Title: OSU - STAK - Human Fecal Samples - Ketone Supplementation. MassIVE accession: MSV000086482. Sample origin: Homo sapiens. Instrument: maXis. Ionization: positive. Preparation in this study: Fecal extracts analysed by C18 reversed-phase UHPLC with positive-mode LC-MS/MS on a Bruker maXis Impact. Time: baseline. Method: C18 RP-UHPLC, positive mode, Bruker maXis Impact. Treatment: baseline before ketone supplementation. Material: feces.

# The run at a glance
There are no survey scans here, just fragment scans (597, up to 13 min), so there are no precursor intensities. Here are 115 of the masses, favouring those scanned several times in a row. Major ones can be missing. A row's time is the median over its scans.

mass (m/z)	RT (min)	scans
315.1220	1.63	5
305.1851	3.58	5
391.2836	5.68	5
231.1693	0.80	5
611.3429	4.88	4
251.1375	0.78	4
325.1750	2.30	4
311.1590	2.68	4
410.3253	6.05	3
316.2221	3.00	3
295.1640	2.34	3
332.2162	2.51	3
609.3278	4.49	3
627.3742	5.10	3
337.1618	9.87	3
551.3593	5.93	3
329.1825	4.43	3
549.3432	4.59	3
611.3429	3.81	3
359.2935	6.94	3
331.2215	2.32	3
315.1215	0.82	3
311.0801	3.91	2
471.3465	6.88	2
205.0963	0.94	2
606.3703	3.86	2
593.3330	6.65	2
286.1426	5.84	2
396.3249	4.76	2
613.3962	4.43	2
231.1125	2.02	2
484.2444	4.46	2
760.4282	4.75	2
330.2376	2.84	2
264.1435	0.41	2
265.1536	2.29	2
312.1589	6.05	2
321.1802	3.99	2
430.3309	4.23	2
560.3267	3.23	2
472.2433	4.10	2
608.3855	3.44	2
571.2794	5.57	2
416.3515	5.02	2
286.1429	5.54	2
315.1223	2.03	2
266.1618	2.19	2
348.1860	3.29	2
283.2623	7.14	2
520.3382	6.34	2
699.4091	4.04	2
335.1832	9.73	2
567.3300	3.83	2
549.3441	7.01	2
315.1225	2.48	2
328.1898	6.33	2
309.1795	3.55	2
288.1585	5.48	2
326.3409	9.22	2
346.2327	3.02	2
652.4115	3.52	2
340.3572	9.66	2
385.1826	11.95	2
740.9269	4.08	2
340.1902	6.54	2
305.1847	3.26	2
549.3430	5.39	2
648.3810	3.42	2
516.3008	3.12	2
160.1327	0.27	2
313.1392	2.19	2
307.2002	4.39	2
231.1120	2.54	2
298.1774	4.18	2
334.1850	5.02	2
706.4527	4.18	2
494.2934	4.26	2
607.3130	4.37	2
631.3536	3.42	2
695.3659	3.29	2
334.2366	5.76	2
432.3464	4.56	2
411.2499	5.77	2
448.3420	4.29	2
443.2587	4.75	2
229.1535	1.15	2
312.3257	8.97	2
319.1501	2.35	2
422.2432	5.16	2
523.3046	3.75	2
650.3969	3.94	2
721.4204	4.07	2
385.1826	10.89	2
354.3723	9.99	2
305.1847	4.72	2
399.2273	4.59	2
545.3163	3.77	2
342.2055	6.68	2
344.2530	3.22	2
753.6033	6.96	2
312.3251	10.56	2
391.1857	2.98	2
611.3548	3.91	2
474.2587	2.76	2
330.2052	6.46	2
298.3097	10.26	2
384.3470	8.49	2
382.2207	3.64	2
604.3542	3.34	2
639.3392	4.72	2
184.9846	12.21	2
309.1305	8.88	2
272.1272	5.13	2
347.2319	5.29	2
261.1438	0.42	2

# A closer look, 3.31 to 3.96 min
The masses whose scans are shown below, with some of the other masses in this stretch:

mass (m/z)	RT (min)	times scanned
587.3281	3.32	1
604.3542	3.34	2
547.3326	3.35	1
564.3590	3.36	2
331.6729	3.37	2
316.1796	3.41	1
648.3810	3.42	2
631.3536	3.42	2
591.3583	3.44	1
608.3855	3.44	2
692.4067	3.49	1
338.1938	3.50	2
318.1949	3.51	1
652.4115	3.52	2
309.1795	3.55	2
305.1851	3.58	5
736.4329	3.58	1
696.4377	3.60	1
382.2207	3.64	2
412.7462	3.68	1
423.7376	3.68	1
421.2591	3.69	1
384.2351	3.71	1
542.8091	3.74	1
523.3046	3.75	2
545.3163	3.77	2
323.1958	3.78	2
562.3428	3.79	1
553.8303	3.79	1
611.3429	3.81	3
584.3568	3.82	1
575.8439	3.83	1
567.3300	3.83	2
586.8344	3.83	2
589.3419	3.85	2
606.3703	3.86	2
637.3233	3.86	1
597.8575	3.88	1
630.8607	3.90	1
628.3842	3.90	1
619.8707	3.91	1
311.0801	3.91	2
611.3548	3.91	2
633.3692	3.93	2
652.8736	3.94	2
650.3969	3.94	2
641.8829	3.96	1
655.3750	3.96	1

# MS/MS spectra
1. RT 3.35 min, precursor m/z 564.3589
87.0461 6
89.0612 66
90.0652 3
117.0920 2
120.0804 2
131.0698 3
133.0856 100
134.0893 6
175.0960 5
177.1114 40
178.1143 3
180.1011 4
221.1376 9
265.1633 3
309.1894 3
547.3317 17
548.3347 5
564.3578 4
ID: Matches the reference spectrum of dodecaethylene glycol. Formula C24H50O13, ion [M+NH4]+, structure OCCOCCOCCOCCOCCOCCOCCOCCOCCOCCOCCOCCO. Belongs to Organic oxygen compounds > Organooxygen compounds.
Assigned peaks:
- 131.0698: C6H11O3+
- 133.0856: C6H13O3+
- 175.0960: C8H15O4+
- 177.1114: C8H17O4+
- 221.1376: C10H21O5+
- 265.1633: C12H25O6+
- 309.1894: C14H29O7+
- 547.3317: C24H51O13+ (NH3 lost)
- 564.3578: C24H54NO13+ precursor

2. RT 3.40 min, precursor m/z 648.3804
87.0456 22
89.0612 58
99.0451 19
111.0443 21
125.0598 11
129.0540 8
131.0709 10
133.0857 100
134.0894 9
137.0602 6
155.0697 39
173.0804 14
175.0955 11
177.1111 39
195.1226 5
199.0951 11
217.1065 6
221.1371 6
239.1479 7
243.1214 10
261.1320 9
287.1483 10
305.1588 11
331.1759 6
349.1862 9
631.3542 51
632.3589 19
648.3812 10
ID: C28H58NO15+; most likely C28H54O15 as [M+NH4]+. No structure assigned. Confidence 0.94.
Assigned peaks:
- 111.0443: C6H7O2+
- 125.0598: C7H9O2+
- 129.0540: C6H9O3+
- 131.0709: C6H11O3+
- 133.0857: C6H13O3+
- 137.0602: C8H9O2+
- 155.0697: C8H11O3+
- 173.0804: C8H13O4+
- 175.0955: C8H15O4+
- 177.1111: C8H17O4+
- 195.1226: C8H19O5+
- 217.1065: C10H17O5+
- 221.1371: C10H21O5+
- 239.1479: C10H23O6+
- 243.1214: C12H19O5+
- 261.1320: C12H21O6+
- 287.1483: C14H23O6+
- 305.1588: C14H25O7+
- 331.1759: C16H27O7+
- 349.1862: C16H29O8+
- 631.3542: C28H55O15+ (NH3 lost)
- 648.3812: C28H58NO15+ precursor
Structure candidates for C28H54O15 [M+NH4]+, most likely first:
- OCCOCCOCCOCCOCCOCCOC1COC2C(OCCOCCOCCOCCOCCO)COC12 (in silico), p=8%
- O=C(O)CCCCC(=O)OCCOCCOCCOCCOCCOCCOCCOCCOCCOCCOCCO, p=5%
- something else, p=87%

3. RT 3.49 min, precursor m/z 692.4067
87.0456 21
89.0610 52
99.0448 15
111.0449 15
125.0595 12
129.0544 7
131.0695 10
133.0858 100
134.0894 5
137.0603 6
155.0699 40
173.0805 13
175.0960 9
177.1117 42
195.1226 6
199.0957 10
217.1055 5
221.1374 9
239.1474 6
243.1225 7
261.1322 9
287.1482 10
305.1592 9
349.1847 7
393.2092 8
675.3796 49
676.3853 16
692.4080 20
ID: C30H62NO16+; most likely C30H58O16 as [M+NH4]+. No structure assigned. Confidence 0.95.
Assigned peaks:
- 99.0448: C5H7O2+
- 125.0595: C7H9O2+
- 129.0544: C6H9O3+
- 131.0695: C6H11O3+
- 133.0858: C6H13O3+
- 137.0603: C8H9O2+
- 155.0699: C8H11O3+
- 173.0805: C8H13O4+
- 175.0960: C8H15O4+
- 177.1117: C8H17O4+
- 195.1226: C8H19O5+
- 199.0957: C10H15O4+
- 221.1374: C10H21O5+
- 243.1225: C12H19O5+
- 261.1322: C12H21O6+
- 287.1482: C14H23O6+
- 305.1592: C14H25O7+
- 349.1847: C16H29O8+
- 675.3796: C30H59O16+ (NH3 lost)
- 692.4080: C30H62NO16+ precursor

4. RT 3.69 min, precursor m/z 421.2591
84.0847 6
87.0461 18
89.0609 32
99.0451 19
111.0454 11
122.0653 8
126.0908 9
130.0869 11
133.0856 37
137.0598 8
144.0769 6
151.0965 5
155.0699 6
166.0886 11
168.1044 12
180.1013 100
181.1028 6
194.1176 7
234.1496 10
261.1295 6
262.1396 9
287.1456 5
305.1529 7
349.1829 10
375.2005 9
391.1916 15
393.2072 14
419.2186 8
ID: Low-mass fragments fit 155.0699 C8H11O3+, 151.0965 C6H15O4+, 137.0598 C8H9O2+, 133.0856 C6H13O3+.

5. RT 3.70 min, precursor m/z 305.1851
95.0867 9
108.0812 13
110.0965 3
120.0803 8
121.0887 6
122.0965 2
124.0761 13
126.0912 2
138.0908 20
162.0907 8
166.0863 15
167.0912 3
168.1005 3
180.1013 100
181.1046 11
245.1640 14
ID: Ion formula C17H25N2O3+; adduct and structure open. Confidence 0.98.
Assigned peaks:
- 108.0812: C7H10N+
- 120.0803: C8H10N+
- 124.0761: C7H10NO+
- 138.0908: C8H12NO+
- 162.0907: C10H12NO+
- 166.0863: C9H12NO2+
- 245.1640: C15H21N2O+ (C2H4O2 lost)

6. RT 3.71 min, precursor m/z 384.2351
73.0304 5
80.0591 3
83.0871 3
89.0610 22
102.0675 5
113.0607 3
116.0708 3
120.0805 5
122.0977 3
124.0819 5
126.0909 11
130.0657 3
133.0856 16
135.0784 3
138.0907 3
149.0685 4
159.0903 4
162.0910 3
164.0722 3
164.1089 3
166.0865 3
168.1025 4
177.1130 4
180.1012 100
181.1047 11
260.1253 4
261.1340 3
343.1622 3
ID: Low-mass fragments fit 133.0856 C6H13O3+, 126.0909 C7H12NO+, 120.0805 C8H10N+.

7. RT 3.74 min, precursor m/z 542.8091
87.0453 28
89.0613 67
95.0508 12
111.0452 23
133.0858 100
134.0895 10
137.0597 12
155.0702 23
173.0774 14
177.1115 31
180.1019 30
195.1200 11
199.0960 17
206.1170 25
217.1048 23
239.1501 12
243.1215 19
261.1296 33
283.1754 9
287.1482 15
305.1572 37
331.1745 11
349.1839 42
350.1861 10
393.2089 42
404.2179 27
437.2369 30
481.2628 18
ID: Low-mass fragments fit 155.0702 C8H11O3+, 133.0858 C6H13O3+.

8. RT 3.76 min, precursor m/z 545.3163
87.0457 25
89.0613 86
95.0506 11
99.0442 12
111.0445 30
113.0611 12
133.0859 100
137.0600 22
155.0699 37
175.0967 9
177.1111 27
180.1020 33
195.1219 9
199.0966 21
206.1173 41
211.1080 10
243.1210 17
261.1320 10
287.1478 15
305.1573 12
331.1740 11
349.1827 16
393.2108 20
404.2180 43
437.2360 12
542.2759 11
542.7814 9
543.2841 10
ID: Low-mass fragments fit 155.0699 C8H11O3+, 137.0600 C8H9O2+, 133.0859 C6H13O3+, 111.0445 C6H7O2+, 99.0442 C5H7O2+.

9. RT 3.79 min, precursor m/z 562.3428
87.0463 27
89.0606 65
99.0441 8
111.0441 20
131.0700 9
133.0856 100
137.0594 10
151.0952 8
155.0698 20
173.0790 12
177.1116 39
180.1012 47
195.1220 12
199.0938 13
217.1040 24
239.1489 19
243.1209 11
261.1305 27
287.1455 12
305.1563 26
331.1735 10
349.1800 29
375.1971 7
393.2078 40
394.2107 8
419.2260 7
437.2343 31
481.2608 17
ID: Low-mass fragments fit 155.0698 C8H11O3+, 133.0856 C6H13O3+, 131.0700 C6H11O3+, 111.0441 C6H7O2+, 99.0441 C5H7O2+.

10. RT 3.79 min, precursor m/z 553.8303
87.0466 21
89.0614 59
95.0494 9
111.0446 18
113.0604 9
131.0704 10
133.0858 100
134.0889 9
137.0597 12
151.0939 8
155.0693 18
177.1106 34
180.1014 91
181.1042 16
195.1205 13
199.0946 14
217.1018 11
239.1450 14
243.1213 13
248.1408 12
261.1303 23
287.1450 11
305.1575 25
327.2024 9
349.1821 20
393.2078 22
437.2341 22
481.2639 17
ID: Low-mass fragments fit 133.0858 C6H13O3+, 131.0704 C6H11O3+, 95.0494 C6H7O+.

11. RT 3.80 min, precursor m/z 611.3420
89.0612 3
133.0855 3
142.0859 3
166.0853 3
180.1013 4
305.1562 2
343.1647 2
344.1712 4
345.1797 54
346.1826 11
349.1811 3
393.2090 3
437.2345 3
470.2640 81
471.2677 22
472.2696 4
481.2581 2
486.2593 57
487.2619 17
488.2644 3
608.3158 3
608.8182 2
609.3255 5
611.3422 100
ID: Ion formula probably C33H47N4O7+. Confidence 0.64.
Assigned peaks:
- 344.1712: C16H26NO7+
- 345.1797: C19H25N2O4+
- 470.2640: C26H36N3O5+
- 486.2593: C26H36N3O6+
- 611.3422: C33H47N4O7+ precursor

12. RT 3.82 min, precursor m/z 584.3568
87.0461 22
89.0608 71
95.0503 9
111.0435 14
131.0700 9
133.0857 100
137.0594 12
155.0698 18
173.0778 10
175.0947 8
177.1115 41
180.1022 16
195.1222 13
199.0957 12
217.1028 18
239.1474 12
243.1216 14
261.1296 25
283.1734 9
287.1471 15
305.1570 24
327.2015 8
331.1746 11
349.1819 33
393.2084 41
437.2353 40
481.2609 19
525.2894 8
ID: Low-mass fragments fit 155.0698 C8H11O3+, 133.0857 C6H13O3+, 131.0700 C6H11O3+.

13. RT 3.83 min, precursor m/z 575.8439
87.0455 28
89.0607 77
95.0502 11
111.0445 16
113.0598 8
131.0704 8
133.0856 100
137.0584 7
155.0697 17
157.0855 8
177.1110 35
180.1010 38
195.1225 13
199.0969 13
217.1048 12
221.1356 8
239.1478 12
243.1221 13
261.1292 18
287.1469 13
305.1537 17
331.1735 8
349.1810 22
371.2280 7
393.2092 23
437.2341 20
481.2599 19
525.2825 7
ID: Low-mass fragments fit 157.0855 C8H13O3+, 133.0856 C6H13O3+, 131.0704 C6H11O3+, 113.0598 C6H9O2+, 111.0445 C6H7O2+.

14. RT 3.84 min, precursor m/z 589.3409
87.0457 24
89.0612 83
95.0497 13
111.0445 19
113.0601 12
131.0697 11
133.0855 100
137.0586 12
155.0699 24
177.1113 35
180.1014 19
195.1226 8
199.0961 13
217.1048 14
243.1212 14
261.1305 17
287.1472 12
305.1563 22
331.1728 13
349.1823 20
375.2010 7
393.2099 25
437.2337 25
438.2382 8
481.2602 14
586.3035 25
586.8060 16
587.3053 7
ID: Low-mass fragments fit 155.0699 C8H11O3+, 133.0855 C6H13O3+, 113.0601 C6H9O2+, 111.0445 C6H7O2+, 95.0497 C6H7O+.

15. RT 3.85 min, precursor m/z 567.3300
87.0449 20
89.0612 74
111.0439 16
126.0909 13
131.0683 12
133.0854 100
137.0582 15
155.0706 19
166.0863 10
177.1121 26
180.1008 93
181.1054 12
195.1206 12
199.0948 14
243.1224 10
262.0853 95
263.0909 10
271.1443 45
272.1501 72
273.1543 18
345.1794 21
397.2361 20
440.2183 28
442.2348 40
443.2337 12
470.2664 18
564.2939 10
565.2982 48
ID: Low-mass fragments fit 166.0863 C9H12NO2+, 155.0706 C8H11O3+, 133.0854 C6H13O3+, 126.0909 C7H12NO+, 111.0439 C6H7O2+.

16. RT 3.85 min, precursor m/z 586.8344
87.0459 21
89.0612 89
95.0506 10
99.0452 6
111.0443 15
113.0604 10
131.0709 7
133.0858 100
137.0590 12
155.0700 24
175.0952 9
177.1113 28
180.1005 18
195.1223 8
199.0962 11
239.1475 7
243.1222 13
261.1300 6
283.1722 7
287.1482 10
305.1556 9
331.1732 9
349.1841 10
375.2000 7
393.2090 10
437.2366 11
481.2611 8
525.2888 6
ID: Low-mass fragments fit 155.0700 C8H11O3+, 133.0858 C6H13O3+, 111.0443 C6H7O2+.

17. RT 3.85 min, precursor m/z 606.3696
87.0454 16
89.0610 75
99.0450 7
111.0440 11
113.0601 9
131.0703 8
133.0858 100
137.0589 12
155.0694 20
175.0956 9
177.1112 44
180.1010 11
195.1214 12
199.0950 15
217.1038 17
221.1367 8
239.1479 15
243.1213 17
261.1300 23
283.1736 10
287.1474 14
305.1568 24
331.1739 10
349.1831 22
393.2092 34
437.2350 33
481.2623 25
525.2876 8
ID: Low-mass fragments fit 133.0858 C6H13O3+, 131.0703 C6H11O3+, 113.0601 C6H9O2+, 111.0440 C6H7O2+.

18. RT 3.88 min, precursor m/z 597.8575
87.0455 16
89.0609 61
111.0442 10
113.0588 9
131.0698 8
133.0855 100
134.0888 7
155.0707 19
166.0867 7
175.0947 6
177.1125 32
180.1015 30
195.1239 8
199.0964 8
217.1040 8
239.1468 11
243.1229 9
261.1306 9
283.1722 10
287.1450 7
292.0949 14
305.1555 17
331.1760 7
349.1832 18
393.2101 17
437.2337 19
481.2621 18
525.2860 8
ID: Low-mass fragments fit 166.0867 C9H12NO2+, 133.0855 C6H13O3+, 111.0442 C6H7O2+.

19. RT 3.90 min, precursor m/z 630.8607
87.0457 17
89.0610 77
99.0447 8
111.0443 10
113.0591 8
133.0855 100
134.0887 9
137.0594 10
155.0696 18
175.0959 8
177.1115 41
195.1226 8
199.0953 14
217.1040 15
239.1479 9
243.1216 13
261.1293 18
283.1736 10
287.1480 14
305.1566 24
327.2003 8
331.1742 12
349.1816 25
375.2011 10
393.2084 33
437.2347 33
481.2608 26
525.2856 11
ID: Low-mass fragments fit 133.0855 C6H13O3+, 111.0443 C6H7O2+.

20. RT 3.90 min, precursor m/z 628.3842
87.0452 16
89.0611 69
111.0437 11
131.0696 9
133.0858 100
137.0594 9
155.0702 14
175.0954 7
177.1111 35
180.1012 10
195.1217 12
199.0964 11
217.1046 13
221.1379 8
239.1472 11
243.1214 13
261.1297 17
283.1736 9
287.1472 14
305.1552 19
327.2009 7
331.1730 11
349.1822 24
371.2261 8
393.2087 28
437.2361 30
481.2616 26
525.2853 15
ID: Low-mass fragments fit 155.0702 C8H11O3+, 133.0858 C6H13O3+, 111.0437 C6H7O2+.

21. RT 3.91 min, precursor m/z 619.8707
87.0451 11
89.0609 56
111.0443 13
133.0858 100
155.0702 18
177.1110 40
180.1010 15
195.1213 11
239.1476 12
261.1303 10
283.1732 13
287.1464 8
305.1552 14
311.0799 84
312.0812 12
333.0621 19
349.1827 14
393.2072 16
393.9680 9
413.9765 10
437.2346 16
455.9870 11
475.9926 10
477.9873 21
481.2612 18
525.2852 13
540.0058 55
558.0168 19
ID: Low-mass fragments fit 155.0702 C8H11O3+, 133.0858 C6H13O3+, 111.0443 C6H7O2+.

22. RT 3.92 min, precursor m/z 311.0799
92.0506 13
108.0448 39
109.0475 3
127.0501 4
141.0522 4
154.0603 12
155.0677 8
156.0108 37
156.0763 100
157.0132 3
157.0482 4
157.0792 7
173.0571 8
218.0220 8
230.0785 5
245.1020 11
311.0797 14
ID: Ion formula C12H15N4O4S+; adduct and structure open. Confidence 1.00. Class: Benzene and substituted derivatives.
Assigned peaks:
- 108.0448: C6H6NO+
- 127.0501: C5H7N2O2+
- 154.0603: C6H8N3O2+
- 156.0108: C6H6NO2S+
- 156.0763: C6H10N3O2+
- 218.0220: C6H8N3O4S+ (C6H7N lost)
- 245.1020: C12H13N4O2+ (H2O2S lost)
- 311.0797: C12H15N4O4S+ precursor

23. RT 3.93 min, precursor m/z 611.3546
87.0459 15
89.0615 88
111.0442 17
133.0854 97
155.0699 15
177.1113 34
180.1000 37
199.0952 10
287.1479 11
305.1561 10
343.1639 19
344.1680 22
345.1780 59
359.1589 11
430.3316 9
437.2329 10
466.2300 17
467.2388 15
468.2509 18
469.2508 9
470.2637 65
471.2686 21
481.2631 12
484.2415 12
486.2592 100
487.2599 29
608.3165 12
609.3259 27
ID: Low-mass fragments fit 155.0699 C8H11O3+, 133.0854 C6H13O3+, 111.0442 C6H7O2+.

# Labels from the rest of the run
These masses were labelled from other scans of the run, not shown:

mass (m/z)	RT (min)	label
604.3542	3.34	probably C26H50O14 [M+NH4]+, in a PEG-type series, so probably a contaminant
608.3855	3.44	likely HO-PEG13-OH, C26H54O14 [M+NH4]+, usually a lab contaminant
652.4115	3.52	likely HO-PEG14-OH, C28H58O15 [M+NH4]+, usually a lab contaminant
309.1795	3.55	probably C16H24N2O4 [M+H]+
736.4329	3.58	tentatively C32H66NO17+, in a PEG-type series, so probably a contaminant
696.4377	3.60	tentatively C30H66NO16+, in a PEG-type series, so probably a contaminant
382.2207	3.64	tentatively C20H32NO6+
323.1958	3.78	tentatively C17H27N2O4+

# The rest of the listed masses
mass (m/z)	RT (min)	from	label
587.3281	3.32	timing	probably [M+H]+ of the molecule that gives 604.3542 (C26H50O14), in a PEG-type series, so probably a contaminant
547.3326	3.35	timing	probably [M+H]+ of the molecule that gives 564.3590 (putatively dodecaethylene glycol), usually a lab contaminant
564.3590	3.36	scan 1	putatively dodecaethylene glycol, C24H50O13 [M+NH4]+, usually a lab contaminant
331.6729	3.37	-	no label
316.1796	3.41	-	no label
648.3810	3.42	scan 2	probably C28H54O15 [M+NH4]+, in a PEG-type series, so probably a contaminant
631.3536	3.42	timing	probably [M+H]+ of the molecule that gives 648.3810 (C28H54O15), in a PEG-type series, so probably a contaminant
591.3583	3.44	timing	probably [M+H]+ of the molecule that gives 608.3855 (likely HO-PEG13-OH), usually a lab contaminant
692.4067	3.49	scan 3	probably C30H58O16 [M+NH4]+, in a PEG-type series, so probably a contaminant
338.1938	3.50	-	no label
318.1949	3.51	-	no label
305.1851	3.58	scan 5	C17H25N2O3+
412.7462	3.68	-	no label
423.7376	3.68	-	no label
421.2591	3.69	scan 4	no label
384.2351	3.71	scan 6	no label
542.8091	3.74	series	likely a PEG-type polymer or detergent, one of a series 44.026 Da apart in neutral mass
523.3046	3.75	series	likely a PEG-type polymer or detergent, one of a series 44.026 Da apart in neutral mass
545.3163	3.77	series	likely a PEG-type polymer or detergent, one of a series 44.026 Da apart in neutral mass
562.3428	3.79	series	likely a PEG-type polymer or detergent, one of a series 44.026 Da apart in neutral mass
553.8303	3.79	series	likely a PEG-type polymer or detergent, one of a series 44.026 Da apart in neutral mass
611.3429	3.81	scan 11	tentatively C33H47N4O7+
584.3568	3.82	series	likely a PEG-type polymer or detergent, one of a series 44.026 Da apart in neutral mass
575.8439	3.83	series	likely a PEG-type polymer or detergent, one of a series 44.026 Da apart in neutral mass
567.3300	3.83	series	likely a PEG-type polymer or detergent, one of a series 44.026 Da apart in neutral mass
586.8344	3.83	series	likely a PEG-type polymer or detergent, one of a series 44.026 Da apart in neutral mass
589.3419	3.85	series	likely a PEG-type polymer or detergent, one of a series 44.026 Da apart in neutral mass
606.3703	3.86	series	likely a PEG-type polymer or detergent, one of a series 44.026 Da apart in neutral mass
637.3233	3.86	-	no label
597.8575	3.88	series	likely a PEG-type polymer or detergent, one of a series 44.026 Da apart in neutral mass
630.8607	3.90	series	likely a PEG-type polymer or detergent, one of a series 44.026 Da apart in neutral mass
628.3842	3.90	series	likely a PEG-type polymer or detergent, one of a series 44.026 Da apart in neutral mass
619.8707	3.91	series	likely a PEG-type polymer or detergent, one of a series 44.026 Da apart in neutral mass
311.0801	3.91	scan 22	C12H15N4O4S+
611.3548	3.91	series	likely a PEG-type polymer or detergent, one of a series 44.026 Da apart in neutral mass
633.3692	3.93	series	likely a PEG-type polymer or detergent, one of a series 44.026 Da apart in neutral mass
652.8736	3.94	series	likely a PEG-type polymer or detergent, one of a series 44.026 Da apart in neutral mass
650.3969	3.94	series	likely a PEG-type polymer or detergent, one of a series 44.026 Da apart in neutral mass
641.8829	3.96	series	likely a PEG-type polymer or detergent, one of a series 44.026 Da apart in neutral mass
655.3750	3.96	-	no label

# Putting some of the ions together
- At 3.34 min, 2 masses probably come from one molecule, C26H50O14, in a PEG-type series, so probably a contaminant: 604.3542 [M+NH4]+ and 587.3281 [M+H]+.
- At 3.36 min, 2 masses probably come from one molecule, putatively dodecaethylene glycol (C24H50O13), usually a lab contaminant: 564.3590 [M+NH4]+ and 547.3326 [M+H]+.
- At 3.42 min, 2 masses probably come from one molecule, C28H54O15, in a PEG-type series, so probably a contaminant: 648.3810 [M+NH4]+ and 631.3536 [M+H]+.
- At 3.44 min, 2 masses probably come from one molecule, likely HO-PEG13-OH (C26H54O14), usually a lab contaminant: 608.3855 [M+NH4]+ and 591.3583 [M+H]+.